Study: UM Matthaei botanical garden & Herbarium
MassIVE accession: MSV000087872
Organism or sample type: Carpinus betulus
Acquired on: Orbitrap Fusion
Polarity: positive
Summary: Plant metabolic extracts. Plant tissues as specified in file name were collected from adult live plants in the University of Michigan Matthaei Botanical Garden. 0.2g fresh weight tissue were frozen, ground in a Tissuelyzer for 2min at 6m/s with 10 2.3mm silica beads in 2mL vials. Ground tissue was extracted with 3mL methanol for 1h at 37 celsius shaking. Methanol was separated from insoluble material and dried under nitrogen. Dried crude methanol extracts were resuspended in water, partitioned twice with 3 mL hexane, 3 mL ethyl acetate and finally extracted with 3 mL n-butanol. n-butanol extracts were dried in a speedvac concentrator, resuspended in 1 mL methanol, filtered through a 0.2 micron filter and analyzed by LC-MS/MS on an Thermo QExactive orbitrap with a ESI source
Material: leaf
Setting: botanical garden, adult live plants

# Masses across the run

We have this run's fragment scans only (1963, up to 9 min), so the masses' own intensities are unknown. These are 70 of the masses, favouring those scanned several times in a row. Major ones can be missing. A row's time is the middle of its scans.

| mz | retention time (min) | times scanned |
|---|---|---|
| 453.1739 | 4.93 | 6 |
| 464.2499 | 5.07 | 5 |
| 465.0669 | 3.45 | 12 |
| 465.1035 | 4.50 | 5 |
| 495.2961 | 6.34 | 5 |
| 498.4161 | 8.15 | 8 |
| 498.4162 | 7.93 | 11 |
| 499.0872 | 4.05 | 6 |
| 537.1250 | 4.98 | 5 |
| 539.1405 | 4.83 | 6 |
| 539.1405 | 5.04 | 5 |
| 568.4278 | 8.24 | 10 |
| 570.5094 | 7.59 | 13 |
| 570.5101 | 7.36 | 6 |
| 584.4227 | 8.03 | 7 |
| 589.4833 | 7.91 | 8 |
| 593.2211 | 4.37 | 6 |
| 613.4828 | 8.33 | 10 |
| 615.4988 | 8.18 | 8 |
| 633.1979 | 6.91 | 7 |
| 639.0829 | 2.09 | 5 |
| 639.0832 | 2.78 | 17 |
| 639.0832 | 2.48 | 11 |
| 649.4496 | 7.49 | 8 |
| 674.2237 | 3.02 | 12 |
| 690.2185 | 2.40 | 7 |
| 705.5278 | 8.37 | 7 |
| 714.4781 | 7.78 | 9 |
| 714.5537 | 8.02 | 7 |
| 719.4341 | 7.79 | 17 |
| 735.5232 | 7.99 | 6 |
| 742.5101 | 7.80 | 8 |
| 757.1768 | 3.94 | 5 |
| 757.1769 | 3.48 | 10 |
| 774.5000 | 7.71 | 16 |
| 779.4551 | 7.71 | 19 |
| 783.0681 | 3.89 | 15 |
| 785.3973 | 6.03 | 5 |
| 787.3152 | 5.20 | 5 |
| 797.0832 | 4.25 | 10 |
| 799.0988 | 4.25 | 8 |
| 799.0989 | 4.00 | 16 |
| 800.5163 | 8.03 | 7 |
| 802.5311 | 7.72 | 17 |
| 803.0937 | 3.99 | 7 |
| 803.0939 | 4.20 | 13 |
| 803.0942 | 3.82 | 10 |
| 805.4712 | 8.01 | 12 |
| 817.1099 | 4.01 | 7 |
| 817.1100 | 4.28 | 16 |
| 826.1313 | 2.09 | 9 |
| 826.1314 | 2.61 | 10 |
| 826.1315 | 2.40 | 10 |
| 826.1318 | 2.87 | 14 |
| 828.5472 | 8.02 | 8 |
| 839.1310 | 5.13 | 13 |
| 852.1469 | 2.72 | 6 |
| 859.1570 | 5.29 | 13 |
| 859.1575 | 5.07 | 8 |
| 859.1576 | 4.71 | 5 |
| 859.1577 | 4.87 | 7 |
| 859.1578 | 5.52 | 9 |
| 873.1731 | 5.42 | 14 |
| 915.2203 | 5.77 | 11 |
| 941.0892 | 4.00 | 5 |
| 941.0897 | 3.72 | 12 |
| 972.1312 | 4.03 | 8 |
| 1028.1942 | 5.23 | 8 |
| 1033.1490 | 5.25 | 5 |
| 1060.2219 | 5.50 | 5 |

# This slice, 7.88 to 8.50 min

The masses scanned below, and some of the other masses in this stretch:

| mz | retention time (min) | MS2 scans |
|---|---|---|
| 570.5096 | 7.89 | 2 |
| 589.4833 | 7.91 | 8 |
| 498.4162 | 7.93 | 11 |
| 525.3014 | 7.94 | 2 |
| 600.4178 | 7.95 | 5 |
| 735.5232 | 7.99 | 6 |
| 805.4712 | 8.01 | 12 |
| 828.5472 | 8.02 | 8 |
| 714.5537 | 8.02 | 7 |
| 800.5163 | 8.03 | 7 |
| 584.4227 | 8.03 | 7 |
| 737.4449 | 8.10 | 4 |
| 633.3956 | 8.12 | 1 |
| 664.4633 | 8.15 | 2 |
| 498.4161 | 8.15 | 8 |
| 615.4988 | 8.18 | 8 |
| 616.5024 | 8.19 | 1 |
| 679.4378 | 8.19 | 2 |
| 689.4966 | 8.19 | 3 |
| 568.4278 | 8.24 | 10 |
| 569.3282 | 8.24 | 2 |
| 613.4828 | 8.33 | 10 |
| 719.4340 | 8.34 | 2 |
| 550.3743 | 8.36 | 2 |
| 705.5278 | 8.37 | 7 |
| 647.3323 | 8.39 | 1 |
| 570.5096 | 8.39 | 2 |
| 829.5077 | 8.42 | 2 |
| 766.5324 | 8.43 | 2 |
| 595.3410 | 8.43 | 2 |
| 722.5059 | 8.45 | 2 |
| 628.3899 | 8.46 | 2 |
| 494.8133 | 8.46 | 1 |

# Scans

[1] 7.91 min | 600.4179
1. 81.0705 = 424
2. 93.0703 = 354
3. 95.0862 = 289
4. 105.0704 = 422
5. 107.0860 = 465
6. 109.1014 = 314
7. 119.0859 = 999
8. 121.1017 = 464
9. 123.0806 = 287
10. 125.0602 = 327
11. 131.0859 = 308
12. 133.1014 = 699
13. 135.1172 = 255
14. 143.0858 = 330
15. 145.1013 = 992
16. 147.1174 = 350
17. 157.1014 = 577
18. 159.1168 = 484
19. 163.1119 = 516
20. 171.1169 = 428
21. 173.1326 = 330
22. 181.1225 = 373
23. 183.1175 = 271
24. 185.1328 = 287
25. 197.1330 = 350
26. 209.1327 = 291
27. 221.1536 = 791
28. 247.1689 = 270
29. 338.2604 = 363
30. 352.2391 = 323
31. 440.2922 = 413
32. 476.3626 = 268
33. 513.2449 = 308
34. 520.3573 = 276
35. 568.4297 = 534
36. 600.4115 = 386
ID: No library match. Candidate ion formulas, none certain: C36H59NO4P+ 0.21. Fragments with one fitting formula: 173.1326 C13H17+, 171.1169 C13H15+, 163.1119 C11H15O+, 159.1168 C12H15+, 157.1014 C12H13+, 147.1174 C11H15+, 145.1013 C11H13+, 143.0858 C11H11+, 135.1172 C10H15+, 133.1014 C10H13+, 131.0859 C10H11+, 125.0602 C7H9O2+, 123.0806 C8H11O+, 121.1017 C9H13+, 119.0859 C9H11+, 109.1014 C8H13+, 107.0860 C8H11+, 105.0704 C8H9+, 95.0862 C7H11+, 93.0703 C7H9+, 81.0705 C6H9+.

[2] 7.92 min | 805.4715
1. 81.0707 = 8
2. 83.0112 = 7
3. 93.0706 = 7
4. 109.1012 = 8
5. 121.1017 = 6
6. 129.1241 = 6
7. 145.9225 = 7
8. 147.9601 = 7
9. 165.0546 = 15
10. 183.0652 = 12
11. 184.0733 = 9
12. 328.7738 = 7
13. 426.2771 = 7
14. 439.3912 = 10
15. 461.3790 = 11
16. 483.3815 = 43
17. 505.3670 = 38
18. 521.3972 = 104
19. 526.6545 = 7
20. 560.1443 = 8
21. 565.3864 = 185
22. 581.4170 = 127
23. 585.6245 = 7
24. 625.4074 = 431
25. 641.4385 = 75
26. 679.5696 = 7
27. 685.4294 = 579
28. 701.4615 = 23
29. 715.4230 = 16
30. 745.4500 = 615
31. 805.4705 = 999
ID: Likely formula C42H70O13 ([M+Na]+, ion C42H70NaO13+).
Possible structures for C42H70O13 [M+Na]+ (probability): CCCC(CC(C)=CC(O)CC1CC(O)CCCC=C(C)CCC(OC(C)=O)CC(OC(C)=O)CC(OC(C)=O)CCC(C)C(O)C(C)C(=O)O1)OC(C)=O 0.16; CCCC(CC(C)=CC(O)CC1CC(O)CCCC=C(C)CCC(O)CC(OC(C)=O)CC(OC(C)=O)CCC(C)C(OC(C)=O)C(C)C(=O)O1)OC(C)=O (in silico) 0.03; none of these 0.81
Fragment ions: 505.3670 C32H50NaO3+; 565.3864 C34H54NaO5+; 581.4170 C35H58NaO5+; 625.4074 C36H58NaO7+; 745.4500 C40H66NaO11+; 805.4705 C42H70NaO13+ precursor

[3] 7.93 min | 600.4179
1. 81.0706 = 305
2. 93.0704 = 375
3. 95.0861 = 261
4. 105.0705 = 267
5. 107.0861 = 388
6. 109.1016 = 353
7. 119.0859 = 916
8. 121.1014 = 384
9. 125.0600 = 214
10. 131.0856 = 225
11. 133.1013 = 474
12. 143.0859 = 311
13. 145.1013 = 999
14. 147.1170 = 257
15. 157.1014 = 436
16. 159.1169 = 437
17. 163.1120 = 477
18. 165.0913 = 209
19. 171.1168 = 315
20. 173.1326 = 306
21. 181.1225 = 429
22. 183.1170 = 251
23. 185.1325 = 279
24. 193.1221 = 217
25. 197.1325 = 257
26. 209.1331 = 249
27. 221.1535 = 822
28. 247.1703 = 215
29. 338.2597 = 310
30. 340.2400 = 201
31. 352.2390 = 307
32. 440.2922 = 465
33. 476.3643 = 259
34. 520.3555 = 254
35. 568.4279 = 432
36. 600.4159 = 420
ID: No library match. Candidate ion formulas, none certain: C36H59NO4P+ 0.21. Fragments with one fitting formula: 173.1326 C13H17+, 171.1168 C13H15+, 163.1120 C11H15O+, 159.1169 C12H15+, 157.1014 C12H13+, 147.1170 C11H15+, 145.1013 C11H13+, 143.0859 C11H11+, 133.1013 C10H13+, 131.0856 C10H11+, 125.0600 C7H9O2+, 121.1014 C9H13+, 119.0859 C9H11+, 109.1016 C8H13+, 107.0861 C8H11+, 105.0705 C8H9+, 95.0861 C7H11+, 93.0704 C7H9+, 81.0706 C6H9+.

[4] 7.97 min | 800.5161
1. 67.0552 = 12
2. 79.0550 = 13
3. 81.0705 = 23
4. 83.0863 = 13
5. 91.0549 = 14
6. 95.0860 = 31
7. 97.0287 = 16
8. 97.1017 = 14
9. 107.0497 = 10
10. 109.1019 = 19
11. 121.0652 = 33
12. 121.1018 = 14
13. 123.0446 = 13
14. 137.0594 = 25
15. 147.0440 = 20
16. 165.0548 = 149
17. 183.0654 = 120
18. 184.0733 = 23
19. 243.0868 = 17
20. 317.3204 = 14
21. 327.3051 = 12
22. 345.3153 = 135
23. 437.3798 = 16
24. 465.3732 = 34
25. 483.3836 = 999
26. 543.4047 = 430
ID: Comes out with scan 2, and together they fit one molecule, C42H70O13, as [M+Na]+ there and [M+NH4]+ here. So this ion is probably C42H74NO13+.
Fragment ions: 165.0548 C9H9O3+; 183.0654 C9H11O4+; 345.3153 C24H41O+; 483.3836 C32H51O3+; 543.4047 C34H55O5+

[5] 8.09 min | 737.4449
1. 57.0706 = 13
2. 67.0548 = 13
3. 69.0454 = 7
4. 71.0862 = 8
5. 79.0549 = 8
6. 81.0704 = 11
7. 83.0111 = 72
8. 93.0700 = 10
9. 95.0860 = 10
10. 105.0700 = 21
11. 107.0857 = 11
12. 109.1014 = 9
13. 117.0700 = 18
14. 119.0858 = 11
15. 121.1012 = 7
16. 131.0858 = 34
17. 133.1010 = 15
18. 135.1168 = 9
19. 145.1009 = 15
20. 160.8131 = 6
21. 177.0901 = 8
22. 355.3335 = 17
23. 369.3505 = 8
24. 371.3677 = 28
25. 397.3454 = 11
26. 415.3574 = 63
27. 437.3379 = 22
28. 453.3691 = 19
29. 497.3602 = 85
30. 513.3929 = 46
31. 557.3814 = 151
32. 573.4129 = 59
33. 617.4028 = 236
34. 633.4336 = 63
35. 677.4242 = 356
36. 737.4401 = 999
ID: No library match. Candidate ion formulas, none certain: C38H66NaO12+ 0.22. Losses from the precursor: C2H4O2 to 677.4242, C6H12O6 to 557.3814. Fragments with one fitting formula: 131.0858 C10H11+, 117.0700 C9H9+, 105.0700 C8H9+.

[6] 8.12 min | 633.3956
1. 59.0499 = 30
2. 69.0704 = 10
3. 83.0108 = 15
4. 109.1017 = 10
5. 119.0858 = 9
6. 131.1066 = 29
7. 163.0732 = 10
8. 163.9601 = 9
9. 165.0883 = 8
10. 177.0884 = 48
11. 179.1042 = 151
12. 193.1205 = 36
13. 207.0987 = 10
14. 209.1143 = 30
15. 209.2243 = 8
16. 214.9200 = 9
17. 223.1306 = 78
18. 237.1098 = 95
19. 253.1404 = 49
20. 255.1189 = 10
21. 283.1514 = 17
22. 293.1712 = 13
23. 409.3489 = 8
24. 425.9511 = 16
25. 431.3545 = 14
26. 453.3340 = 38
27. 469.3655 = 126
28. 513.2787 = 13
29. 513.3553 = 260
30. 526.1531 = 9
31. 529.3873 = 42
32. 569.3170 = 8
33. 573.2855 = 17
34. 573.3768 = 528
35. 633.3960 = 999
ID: Ion formula probably C34H58NaO9+.
Fragment ions: 59.0499 C3H7O+; 131.1066 C7H15O2+; 177.0884 C9H14NaO2+; 179.1042 C9H16NaO2+; 193.1205 C10H18NaO2+; 209.1143 C10H18NaO3+; 223.1306 C11H20NaO3+; 237.1098 C11H18NaO4+; 253.1404 C12H22NaO4+; 453.3340 C28H46NaO3+; 469.3655 C29H50NaO3+; 573.3768 C32H54NaO7+; 633.3960 C34H58NaO9+ precursor

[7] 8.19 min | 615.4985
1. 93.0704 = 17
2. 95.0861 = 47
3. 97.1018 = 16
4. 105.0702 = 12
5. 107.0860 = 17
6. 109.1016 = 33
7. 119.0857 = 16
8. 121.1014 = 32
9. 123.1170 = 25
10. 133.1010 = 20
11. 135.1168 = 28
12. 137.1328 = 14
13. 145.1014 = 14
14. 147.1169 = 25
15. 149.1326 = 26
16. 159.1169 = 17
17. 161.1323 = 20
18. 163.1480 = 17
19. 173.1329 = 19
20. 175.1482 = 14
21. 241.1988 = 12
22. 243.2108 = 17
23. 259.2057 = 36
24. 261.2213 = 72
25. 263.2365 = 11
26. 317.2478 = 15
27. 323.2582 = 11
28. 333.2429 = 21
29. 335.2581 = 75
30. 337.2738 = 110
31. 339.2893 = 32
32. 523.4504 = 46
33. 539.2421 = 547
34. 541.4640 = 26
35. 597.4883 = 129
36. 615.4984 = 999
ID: Composition C39H67O5+; not identified further.

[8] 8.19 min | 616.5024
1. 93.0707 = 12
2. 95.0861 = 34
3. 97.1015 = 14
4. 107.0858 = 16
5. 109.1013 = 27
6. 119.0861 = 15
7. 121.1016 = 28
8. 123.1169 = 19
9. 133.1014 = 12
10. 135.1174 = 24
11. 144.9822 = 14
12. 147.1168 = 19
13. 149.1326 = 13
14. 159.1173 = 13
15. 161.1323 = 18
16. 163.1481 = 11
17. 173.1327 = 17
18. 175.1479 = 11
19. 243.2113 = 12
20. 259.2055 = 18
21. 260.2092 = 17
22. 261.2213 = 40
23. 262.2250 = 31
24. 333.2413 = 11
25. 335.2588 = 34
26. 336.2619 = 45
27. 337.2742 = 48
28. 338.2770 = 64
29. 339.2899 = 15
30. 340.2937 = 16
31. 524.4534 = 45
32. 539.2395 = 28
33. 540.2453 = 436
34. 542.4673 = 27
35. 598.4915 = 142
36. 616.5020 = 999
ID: Composition C39H67O5+; not identified further. What was isolated is the M+1 isotope of that ion.

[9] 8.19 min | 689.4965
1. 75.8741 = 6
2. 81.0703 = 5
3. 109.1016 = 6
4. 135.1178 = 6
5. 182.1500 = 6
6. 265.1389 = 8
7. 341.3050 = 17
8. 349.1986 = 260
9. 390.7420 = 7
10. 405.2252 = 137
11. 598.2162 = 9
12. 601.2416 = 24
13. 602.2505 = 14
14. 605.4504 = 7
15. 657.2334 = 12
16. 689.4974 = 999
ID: Likely formula C39H70O8 ([M+Na]+, ion C39H70NaO8+). Likely class: Fatty Acyls.
Possible structures for C39H70O8 [M+Na]+ (probability): CCCCCCCCCCCCCCCCCC(=O)OCC(O)COC(=O)CC=CCC1C(O)CC(O)C1C=CC(O)CCCCC 0.07; CCCCCC(O)C=CC1C(O)CC(O)C1CC=CCC(=O)OCC(O)COC(=O)CCCCCCCCCCCCCCC(C)C 0.07; CCCCCCCCCCCCCCCCCC(=O)OCC(CO)OC(=O)CC=CCC1C(O)CC(O)C1C=CC(O)CCCCC 0.03; CCCCCC(O)C=CC1C(O)CC(O)C1CC=CCC(=O)OC(CO)COC(=O)CCCCCCCCCCCCCCC(C)C 0.03; none of these 0.80
Fragment ions: 341.3050 C21H41O3+; 349.1986 C18H30NaO5+; 405.2252 C21H34NaO6+; 689.4974 C39H70NaO8+ precursor

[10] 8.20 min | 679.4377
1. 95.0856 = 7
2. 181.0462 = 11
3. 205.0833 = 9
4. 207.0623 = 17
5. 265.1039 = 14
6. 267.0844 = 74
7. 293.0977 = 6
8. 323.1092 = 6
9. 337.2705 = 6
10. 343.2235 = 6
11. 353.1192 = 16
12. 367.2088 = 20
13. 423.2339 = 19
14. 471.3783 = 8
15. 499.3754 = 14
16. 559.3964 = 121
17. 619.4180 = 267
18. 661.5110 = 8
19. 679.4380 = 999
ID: Ion formula probably C36H64NaO10+.
Fragment ions: 207.0623 C9H12NaO4+; 265.1039 C12H18NaO5+; 267.0844 C11H16NaO6+; 367.2088 C18H32NaO6+; 423.2339 C21H36NaO7+; 499.3754 C30H52NaO4+; 559.3964 C32H56NaO6+; 619.4180 C34H60NaO8+; 679.4380 C36H64NaO10+ precursor

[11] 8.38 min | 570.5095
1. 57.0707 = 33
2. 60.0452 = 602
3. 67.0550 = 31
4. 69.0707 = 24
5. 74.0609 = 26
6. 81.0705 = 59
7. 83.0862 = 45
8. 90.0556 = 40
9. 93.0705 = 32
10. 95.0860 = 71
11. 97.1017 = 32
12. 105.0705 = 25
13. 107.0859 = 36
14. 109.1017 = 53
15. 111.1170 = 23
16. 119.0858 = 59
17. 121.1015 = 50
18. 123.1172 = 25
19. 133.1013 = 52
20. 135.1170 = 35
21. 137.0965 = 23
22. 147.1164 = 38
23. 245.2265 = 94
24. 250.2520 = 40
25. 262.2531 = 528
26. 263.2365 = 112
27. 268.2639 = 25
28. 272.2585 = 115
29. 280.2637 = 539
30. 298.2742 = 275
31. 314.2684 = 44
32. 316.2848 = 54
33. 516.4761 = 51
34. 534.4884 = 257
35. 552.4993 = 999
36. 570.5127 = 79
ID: Likely formula C34H67NO5 ([M+H]+, ion C34H68NO5+).
Fragment ions: 60.0452 C2H6NO+; 81.0705 C6H9+; 83.0862 C6H11+; 95.0860 C7H11+; 109.1017 C8H13+; 119.0858 C9H11+; 121.1015 C9H13+; 133.1013 C10H13+; 245.2265 C18H29+; 262.2531 C18H32N+; 263.2365 C18H31O+; 272.2585 C16H34NO2+; 280.2637 C18H34NO+; 298.2742 C18H36NO2+; 314.2684 C18H36NO3+; 316.2848 C18H38NO3+; 516.4761 C34H62NO2+; 534.4884 C34H64NO3+; 552.4993 C34H66NO4+; 570.5127 C34H68NO5+ precursor

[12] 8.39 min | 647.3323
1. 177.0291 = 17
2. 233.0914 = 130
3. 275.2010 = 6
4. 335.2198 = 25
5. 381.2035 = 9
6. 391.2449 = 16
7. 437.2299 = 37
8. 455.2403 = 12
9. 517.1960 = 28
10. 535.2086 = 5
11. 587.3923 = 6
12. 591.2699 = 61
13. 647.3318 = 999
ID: Ion formula probably C33H53NaO9P+. Another ion of the same compound would help confirm this.
Fragment ions: 177.0291 C4H11NaO4P+; 233.0914 C8H19NaO4P+; 275.2010 C18H27O2+; 335.2198 C18H32NaO4+; 391.2449 C21H36NaO5+; 517.1960 C25H35NaO8P+; 535.2086 C25H37NaO9P+; 591.2699 C29H45NaO9P+; 647.3318 C33H53NaO9P+ precursor

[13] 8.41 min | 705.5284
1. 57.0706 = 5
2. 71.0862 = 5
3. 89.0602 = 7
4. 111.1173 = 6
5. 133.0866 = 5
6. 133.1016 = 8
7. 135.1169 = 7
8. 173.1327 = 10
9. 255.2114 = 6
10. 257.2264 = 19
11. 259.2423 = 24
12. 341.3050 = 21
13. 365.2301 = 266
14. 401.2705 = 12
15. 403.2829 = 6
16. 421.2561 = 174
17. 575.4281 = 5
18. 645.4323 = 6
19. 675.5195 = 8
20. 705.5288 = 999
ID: Ion formula probably C40H74NaO8+.
Fragment ions: 257.2264 C19H29+; 259.2423 C19H31+; 341.3050 C21H41O3+; 365.2301 C19H34NaO5+; 421.2561 C22H38NaO6+; 705.5288 C40H74NaO8+ precursor

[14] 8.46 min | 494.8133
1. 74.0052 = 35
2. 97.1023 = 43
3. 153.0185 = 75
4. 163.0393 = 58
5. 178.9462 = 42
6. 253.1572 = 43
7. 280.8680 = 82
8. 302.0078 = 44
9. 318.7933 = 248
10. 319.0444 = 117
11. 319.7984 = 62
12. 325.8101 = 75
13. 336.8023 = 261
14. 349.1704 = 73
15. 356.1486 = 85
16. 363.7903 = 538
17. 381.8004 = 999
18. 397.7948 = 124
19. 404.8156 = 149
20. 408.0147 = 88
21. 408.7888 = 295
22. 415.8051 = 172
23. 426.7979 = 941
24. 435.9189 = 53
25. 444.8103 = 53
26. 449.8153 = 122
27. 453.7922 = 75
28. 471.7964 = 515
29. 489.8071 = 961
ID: Likely inorganic or metal-containing ion.

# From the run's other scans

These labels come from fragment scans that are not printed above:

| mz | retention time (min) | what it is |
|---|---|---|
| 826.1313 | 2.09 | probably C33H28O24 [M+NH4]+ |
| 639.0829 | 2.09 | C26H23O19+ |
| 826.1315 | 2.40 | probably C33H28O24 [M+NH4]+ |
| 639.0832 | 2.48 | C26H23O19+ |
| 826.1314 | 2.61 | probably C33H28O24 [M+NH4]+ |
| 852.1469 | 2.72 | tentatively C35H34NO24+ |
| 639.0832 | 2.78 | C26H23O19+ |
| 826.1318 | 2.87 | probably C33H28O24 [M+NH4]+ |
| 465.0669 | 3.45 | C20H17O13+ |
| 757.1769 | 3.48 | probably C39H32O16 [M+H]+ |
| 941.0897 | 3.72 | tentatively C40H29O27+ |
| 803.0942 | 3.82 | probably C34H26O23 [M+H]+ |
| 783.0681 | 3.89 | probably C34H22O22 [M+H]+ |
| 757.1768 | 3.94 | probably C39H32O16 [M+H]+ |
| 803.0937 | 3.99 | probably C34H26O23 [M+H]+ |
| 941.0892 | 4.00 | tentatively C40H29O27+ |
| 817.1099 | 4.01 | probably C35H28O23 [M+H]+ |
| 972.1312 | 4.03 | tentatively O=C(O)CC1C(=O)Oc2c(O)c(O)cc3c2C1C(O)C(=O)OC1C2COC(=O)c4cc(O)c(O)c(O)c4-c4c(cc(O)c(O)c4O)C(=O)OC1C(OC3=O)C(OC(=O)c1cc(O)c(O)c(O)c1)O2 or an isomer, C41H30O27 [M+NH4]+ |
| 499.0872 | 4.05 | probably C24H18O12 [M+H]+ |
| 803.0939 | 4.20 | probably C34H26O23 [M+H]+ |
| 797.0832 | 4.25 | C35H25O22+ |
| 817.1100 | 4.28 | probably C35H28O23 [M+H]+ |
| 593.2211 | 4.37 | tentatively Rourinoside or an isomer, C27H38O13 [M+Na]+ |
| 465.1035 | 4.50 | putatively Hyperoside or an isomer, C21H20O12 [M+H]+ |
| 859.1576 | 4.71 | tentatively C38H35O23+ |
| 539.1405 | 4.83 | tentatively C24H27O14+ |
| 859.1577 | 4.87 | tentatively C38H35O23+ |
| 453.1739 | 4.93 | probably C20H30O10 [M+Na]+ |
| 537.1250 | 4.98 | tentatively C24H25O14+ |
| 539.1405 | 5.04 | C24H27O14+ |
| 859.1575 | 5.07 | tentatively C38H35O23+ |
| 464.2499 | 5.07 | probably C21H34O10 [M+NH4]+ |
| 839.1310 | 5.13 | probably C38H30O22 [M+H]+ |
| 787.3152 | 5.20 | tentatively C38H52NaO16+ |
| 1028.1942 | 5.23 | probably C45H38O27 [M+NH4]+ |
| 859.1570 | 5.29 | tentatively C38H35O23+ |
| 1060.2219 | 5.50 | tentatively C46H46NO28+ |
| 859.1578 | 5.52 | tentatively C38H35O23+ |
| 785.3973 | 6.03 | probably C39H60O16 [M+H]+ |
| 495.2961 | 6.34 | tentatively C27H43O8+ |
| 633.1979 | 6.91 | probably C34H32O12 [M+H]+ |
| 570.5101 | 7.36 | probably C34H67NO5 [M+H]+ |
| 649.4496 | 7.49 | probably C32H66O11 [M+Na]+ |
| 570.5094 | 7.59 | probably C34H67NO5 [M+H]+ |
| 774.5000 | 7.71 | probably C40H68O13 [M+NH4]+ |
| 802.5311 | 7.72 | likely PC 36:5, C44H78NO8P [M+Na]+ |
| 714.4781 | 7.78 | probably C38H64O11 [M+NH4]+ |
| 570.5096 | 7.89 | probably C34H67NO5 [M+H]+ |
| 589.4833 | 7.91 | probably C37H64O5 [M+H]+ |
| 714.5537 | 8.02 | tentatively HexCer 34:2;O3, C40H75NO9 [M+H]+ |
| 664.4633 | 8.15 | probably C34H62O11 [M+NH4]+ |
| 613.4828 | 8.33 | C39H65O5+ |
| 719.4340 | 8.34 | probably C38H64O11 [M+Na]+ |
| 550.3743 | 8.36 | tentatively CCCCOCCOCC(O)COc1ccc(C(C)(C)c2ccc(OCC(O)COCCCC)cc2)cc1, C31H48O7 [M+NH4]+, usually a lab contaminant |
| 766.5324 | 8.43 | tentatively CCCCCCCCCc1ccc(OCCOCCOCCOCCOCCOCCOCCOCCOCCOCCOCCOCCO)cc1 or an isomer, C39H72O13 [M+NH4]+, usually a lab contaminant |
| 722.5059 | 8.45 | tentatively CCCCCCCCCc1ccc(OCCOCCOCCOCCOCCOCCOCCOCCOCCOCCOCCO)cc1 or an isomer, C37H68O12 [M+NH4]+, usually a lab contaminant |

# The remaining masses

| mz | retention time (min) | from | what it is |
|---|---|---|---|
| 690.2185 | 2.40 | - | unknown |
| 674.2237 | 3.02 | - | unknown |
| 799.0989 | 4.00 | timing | probably [M+H-H2O]+ of the molecule that gives 817.1099 (C35H28O23) |
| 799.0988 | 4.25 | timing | probably [M+H-H2O]+ of the molecule that gives 817.1100 (C35H28O23) |
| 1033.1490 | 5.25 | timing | probably [M+Na]+ of the molecule that gives 1028.1942 (C45H38O27) |
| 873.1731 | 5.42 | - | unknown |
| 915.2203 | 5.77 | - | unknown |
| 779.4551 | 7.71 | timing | probably [M+Na]+ of the molecule that gives 774.5000 (C40H68O13) |
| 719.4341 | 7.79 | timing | probably [M+Na]+ of the molecule that gives 714.4781 (C38H64O11) |
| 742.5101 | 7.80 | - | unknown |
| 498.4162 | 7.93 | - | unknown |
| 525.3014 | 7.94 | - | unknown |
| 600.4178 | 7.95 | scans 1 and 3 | unknown |
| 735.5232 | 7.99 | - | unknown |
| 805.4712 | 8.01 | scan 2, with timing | probably [M+Na]+ of the molecule that gives 800.5163 (C42H70O13) |
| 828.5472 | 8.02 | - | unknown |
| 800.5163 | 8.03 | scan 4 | probably C42H70O13 [M+NH4]+ |
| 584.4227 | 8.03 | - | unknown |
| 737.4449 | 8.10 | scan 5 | unknown |
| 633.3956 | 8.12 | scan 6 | tentatively C34H58NaO9+ |
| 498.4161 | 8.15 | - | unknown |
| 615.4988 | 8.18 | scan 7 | probably C39H67O5+ |
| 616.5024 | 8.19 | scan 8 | perhaps an isotope peak of C39H67O5+ |
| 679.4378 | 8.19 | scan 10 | tentatively C36H64NaO10+ |
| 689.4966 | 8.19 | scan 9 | probably C39H70O8 [M+Na]+ |
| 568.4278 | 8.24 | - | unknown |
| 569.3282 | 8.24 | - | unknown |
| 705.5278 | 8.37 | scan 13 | tentatively C40H74NaO8+ |
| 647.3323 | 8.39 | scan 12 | tentatively C33H53NaO9P+ |
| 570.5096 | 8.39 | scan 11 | probably C34H67NO5 [M+H]+ |
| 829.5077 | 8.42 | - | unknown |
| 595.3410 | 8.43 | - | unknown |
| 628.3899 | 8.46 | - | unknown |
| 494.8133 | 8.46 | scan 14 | probably an inorganic or metal-containing ion |

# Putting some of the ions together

- At 4.01 min, 2 masses probably come from one molecule, C35H28O23: 817.1099 [M+H]+ and 799.0989 [M+H-H2O]+.
- At 4.28 min, 2 masses probably come from one molecule, C35H28O23: 817.1100 [M+H]+ and 799.0988 [M+H-H2O]+.
- At 5.23 min, 2 masses probably come from one molecule, C45H38O27: 1028.1942 [M+NH4]+ and 1033.1490 [M+Na]+.
- At 7.71 min, 2 masses probably come from one molecule, C40H68O13: 774.5000 [M+NH4]+ and 779.4551 [M+Na]+.
- At 7.78 min, 2 masses probably come from one molecule, C38H64O11: 714.4781 [M+NH4]+ and 719.4341 [M+Na]+.
- At 8.03 min, 2 masses probably come from one molecule, C42H70O13: 800.5163 [M+NH4]+ and 805.4712 [M+Na]+.